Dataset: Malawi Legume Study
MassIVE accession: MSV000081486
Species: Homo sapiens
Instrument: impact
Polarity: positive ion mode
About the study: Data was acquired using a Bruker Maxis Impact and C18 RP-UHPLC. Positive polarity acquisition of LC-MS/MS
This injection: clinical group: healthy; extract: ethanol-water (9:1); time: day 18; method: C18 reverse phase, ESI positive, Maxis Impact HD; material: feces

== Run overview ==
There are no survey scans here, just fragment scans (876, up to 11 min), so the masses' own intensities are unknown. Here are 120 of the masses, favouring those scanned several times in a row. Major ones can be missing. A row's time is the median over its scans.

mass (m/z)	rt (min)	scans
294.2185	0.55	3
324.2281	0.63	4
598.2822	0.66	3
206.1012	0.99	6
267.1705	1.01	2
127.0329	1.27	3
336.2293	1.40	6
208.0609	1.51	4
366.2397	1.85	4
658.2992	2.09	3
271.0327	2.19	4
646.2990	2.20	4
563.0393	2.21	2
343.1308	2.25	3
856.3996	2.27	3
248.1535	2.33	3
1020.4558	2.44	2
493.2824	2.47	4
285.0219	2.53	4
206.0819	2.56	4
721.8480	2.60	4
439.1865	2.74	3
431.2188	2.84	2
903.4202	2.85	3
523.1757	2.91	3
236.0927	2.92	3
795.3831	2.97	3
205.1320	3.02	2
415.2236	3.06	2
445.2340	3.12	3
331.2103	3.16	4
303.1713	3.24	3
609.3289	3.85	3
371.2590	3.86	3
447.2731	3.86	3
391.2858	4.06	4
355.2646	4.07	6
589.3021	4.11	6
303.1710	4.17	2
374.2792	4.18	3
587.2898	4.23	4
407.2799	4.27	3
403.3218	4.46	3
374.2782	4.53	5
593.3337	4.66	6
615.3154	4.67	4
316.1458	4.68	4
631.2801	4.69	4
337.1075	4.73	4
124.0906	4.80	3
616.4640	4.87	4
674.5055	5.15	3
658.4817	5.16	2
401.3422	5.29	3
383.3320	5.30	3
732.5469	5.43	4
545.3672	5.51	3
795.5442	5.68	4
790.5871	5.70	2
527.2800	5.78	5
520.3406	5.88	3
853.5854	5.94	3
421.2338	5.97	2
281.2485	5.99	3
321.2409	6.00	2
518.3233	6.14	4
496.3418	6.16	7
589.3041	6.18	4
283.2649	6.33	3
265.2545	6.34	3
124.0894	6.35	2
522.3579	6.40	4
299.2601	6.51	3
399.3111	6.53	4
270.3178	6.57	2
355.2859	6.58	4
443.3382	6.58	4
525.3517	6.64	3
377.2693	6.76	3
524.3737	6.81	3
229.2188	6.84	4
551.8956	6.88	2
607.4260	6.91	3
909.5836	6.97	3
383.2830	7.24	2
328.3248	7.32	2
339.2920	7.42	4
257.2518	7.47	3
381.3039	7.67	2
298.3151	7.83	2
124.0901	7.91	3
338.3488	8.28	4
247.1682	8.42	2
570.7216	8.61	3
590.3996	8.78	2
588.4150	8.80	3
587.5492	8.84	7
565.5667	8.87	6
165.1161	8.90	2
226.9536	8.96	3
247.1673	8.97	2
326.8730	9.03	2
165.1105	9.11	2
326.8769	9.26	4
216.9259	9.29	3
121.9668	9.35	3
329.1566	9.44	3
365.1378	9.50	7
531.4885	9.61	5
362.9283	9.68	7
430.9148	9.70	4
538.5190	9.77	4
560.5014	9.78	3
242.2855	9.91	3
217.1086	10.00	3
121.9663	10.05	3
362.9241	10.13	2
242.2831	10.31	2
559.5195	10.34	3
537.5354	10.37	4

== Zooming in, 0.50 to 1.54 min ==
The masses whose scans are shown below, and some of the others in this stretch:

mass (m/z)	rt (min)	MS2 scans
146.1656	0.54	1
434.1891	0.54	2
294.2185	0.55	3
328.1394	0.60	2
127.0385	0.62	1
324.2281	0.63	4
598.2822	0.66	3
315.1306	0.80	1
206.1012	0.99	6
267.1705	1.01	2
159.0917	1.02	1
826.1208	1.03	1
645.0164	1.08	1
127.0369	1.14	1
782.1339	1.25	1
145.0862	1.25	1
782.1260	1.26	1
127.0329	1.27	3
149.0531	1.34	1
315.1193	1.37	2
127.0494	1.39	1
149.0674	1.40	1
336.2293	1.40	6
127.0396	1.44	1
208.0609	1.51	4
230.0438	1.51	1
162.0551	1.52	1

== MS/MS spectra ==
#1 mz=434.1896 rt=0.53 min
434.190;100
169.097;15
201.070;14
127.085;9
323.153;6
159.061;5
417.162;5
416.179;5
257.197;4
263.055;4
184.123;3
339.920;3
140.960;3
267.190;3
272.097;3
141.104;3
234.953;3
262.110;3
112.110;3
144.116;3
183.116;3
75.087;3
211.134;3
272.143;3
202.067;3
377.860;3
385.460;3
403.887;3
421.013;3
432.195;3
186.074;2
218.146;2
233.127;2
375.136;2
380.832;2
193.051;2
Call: Ion C17H32N5O4S2+, likely [M+H]+ of C17H31N5O4S2; structure open. This scan alone may not settle the call. Estimated probability 0.79.
Peaks:
  169.097 C8H13N2O2+
  183.116 C14H15+
  202.067 C15H8N+
  211.134 C12H19O3+
  257.197 C12H25N4O2+
  263.055 C14H15OS2+
  267.190 C15H27N2S+
  272.143 C12H22N3O2S+
  323.153 C15H23N4O2S+
  416.179 C17H30N5O3S2+ (loss of H2O)
  417.162 C17H29N4O4S2+ (loss of NH3)
  434.190 C17H32N5O4S2+ precursor

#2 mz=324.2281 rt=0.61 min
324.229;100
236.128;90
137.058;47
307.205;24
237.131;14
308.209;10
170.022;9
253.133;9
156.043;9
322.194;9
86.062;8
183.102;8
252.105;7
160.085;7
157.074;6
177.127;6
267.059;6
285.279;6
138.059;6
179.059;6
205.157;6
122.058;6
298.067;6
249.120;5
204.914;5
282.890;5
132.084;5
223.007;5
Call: Ion C17H30N3O3+, likely [M+H]+ of C17H29N3O3; structure open. This scan alone may not settle the call. Estimated probability 0.72.
Peaks:
  156.043 C10H6NO+
  177.127 C12H17O+
  183.102 C10H15O3+
  236.128 C13H18NO3+ (loss of C4H12N2)
  324.229 C17H30N3O3+ precursor

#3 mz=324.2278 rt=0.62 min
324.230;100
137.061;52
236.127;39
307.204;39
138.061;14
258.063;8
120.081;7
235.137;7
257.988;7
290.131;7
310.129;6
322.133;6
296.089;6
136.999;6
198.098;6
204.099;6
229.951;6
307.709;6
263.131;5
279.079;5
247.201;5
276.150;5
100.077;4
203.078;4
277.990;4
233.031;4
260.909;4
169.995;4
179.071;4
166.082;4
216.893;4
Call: Ion C17H30N3O3+, likely [M+H]+ of C17H29N3O3; structure open. Estimated probability 0.78.
Peaks:
  120.081 C8H10N+
  137.061 C8H9O2+
  179.071 C10H11O3+
  236.127 C13H18NO3+ (loss of C4H12N2)
  247.201 C12H27N2O3+ (loss of C5H3N)
  307.204 C17H27N2O3+ (loss of NH3)
  324.230 C17H30N3O3+ precursor

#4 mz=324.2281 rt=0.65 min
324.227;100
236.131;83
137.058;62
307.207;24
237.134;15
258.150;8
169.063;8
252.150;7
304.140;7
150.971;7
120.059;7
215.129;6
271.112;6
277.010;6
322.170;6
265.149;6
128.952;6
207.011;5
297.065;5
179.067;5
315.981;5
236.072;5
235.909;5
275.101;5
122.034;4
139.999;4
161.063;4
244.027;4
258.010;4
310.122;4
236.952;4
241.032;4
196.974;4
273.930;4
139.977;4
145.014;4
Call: Best ion formula, uncertain: C17H30N3O3+. This scan alone may not settle the call.

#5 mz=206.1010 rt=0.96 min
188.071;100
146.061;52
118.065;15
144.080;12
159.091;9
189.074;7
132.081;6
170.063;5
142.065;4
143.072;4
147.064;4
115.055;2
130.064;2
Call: Fragments with one fitting formula: 132.081 C9H10N+, 118.065 C8H8N+.

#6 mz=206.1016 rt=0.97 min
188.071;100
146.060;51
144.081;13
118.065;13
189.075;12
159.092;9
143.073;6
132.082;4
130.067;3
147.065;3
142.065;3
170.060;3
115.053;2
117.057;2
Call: Fragments with one fitting formula: 144.081 C10H10N+.

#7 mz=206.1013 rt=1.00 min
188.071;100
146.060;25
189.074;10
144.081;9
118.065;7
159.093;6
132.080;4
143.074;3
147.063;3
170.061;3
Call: Fragments with one fitting formula: 144.081 C10H10N+, 118.065 C8H8N+.

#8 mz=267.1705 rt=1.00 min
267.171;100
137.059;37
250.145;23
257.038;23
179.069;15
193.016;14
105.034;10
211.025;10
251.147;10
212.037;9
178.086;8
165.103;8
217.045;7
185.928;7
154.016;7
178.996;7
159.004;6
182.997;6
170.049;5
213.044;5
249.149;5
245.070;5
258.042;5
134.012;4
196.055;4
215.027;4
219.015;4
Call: Ion C14H23N2O3+, likely [M+H]+ of C14H22N2O3; structure open.

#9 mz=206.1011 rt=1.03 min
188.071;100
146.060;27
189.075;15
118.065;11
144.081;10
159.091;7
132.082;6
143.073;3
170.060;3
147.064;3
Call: Fragments with one fitting formula: 144.081 C10H10N+, 132.082 C9H10N+, 118.065 C8H8N+.

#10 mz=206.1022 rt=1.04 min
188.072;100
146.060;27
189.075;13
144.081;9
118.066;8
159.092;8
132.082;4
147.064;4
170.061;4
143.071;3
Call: Fragments with one fitting formula: 144.081 C10H10N+, 118.066 C8H8N+.

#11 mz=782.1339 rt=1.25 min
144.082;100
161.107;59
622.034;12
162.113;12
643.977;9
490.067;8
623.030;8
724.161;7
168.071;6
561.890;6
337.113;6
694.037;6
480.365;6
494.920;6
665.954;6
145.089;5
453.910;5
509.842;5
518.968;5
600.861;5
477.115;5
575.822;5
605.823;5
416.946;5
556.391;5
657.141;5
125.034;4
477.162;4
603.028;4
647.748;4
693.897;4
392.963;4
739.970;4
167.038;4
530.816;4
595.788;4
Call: Fragments with one fitting formula: 161.107 C10H13N2+, 144.082 C10H10N+.

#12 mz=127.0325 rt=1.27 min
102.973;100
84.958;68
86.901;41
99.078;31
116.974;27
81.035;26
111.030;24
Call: Likely inorganic or metal-containing ion. This scan alone may not settle the call. Estimated probability 0.61.

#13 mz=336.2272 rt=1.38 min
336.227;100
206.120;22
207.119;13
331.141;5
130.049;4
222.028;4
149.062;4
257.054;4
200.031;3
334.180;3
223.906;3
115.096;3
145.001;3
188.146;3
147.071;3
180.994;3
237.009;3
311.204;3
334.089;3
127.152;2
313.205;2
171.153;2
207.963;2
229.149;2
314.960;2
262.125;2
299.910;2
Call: Best ion formula, uncertain: C18H30N3O3+. This scan alone may not settle the call.

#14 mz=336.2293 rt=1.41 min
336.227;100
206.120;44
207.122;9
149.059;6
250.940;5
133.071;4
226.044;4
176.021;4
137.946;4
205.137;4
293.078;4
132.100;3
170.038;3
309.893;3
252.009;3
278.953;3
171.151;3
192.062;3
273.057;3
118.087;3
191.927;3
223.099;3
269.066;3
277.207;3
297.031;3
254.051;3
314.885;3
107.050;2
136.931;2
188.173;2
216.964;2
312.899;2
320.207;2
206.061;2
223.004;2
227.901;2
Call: Ion formula C18H30N3O3+; adduct and structure open. This scan alone may not settle the call.

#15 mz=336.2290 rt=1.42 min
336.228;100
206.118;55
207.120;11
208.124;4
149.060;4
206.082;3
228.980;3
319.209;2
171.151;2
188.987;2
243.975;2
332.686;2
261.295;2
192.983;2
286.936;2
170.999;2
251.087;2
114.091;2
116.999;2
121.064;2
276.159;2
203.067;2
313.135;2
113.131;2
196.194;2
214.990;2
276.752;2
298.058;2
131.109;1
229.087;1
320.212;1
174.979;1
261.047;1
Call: Ion C18H30N3O3+, likely [M+H]+ of C18H29N3O3; structure open. This scan alone may not settle the call. Estimated probability 0.76.
Peaks:
  149.060 C9H9O2+
  206.082 C11H12NO3+
  206.118 C12H16NO2+
  336.228 C18H30N3O3+ precursor

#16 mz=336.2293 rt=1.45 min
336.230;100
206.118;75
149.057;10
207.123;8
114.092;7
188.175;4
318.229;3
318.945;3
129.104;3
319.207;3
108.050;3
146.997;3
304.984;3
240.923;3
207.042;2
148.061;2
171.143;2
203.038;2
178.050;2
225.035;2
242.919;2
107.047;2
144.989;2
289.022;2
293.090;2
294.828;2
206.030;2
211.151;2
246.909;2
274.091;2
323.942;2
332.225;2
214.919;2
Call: Ion C18H30N3O3+, likely [M+H]+ of C18H29N3O3; structure open. This scan alone may not settle the call. Estimated probability 0.77.
Peaks:
  114.092 C6H12NO+
  188.175 C9H22N3O+
  206.118 C12H16NO2+
  336.230 C18H30N3O3+ precursor

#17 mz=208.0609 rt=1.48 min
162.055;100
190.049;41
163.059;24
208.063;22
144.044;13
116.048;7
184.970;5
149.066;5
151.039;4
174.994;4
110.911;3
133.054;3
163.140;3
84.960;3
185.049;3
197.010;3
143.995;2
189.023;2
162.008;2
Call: Ion C10H10NO4+, likely [M+H]+ of C10H9NO4; structure open. This scan alone may not settle the call. Estimated probability 0.92.
Peaks:
  144.044 C9H6NO+ (loss of CH2O2 + H2O)
  151.039 C8H7O3+ (loss of C2H3NO)
  162.055 C9H8NO2+ (loss of CH2O2)
  190.049 C10H8NO3+ (loss of H2O)
  208.063 C10H10NO4+ precursor

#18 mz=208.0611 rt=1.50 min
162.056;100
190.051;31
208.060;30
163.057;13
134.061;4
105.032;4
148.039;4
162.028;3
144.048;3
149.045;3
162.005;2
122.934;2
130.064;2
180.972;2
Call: Ion C10H10NO4+, likely [M+H]+ of C10H9NO4; structure open. This scan alone may not settle the call. Estimated probability 0.88.
Peaks:
  134.061 C8H8NO+ (loss of C2H2O3)
  162.056 C9H8NO2+ (loss of CH2O2)
  190.051 C10H8NO3+ (loss of H2O)
  208.060 C10H10NO4+ precursor

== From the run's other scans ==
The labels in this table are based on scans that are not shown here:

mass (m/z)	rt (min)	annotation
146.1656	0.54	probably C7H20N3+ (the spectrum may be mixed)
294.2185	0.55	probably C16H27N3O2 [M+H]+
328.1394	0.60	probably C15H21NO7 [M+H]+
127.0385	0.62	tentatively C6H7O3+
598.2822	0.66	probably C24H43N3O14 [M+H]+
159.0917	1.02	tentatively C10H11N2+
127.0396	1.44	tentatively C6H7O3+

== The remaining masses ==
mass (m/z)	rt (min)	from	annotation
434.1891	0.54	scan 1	probably C17H31N5O4S2 [M+H]+
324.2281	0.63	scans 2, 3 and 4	probably C17H29N3O3 [M+H]+
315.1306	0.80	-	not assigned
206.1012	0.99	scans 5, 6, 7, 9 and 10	not assigned
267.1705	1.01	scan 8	probably C14H22N2O3 [M+H]+
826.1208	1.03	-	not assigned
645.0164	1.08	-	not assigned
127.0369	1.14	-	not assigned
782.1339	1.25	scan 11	not assigned
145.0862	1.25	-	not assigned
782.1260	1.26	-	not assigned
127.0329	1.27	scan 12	probably an inorganic or metal-containing ion
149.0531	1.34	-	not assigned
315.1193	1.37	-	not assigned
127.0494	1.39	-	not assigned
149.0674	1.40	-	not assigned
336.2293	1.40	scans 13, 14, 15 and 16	probably C18H29N3O3 [M+H]+
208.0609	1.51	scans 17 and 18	probably C10H9NO4 [M+H]+
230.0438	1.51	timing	probably [M+Na]+ of the molecule that gives 208.0609 (C10H9NO4)
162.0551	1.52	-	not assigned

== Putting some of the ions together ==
- At 1.51 min, 2 masses probably come from one molecule, C10H9NO4: 208.0609 [M+H]+ and 230.0438 [M+Na]+.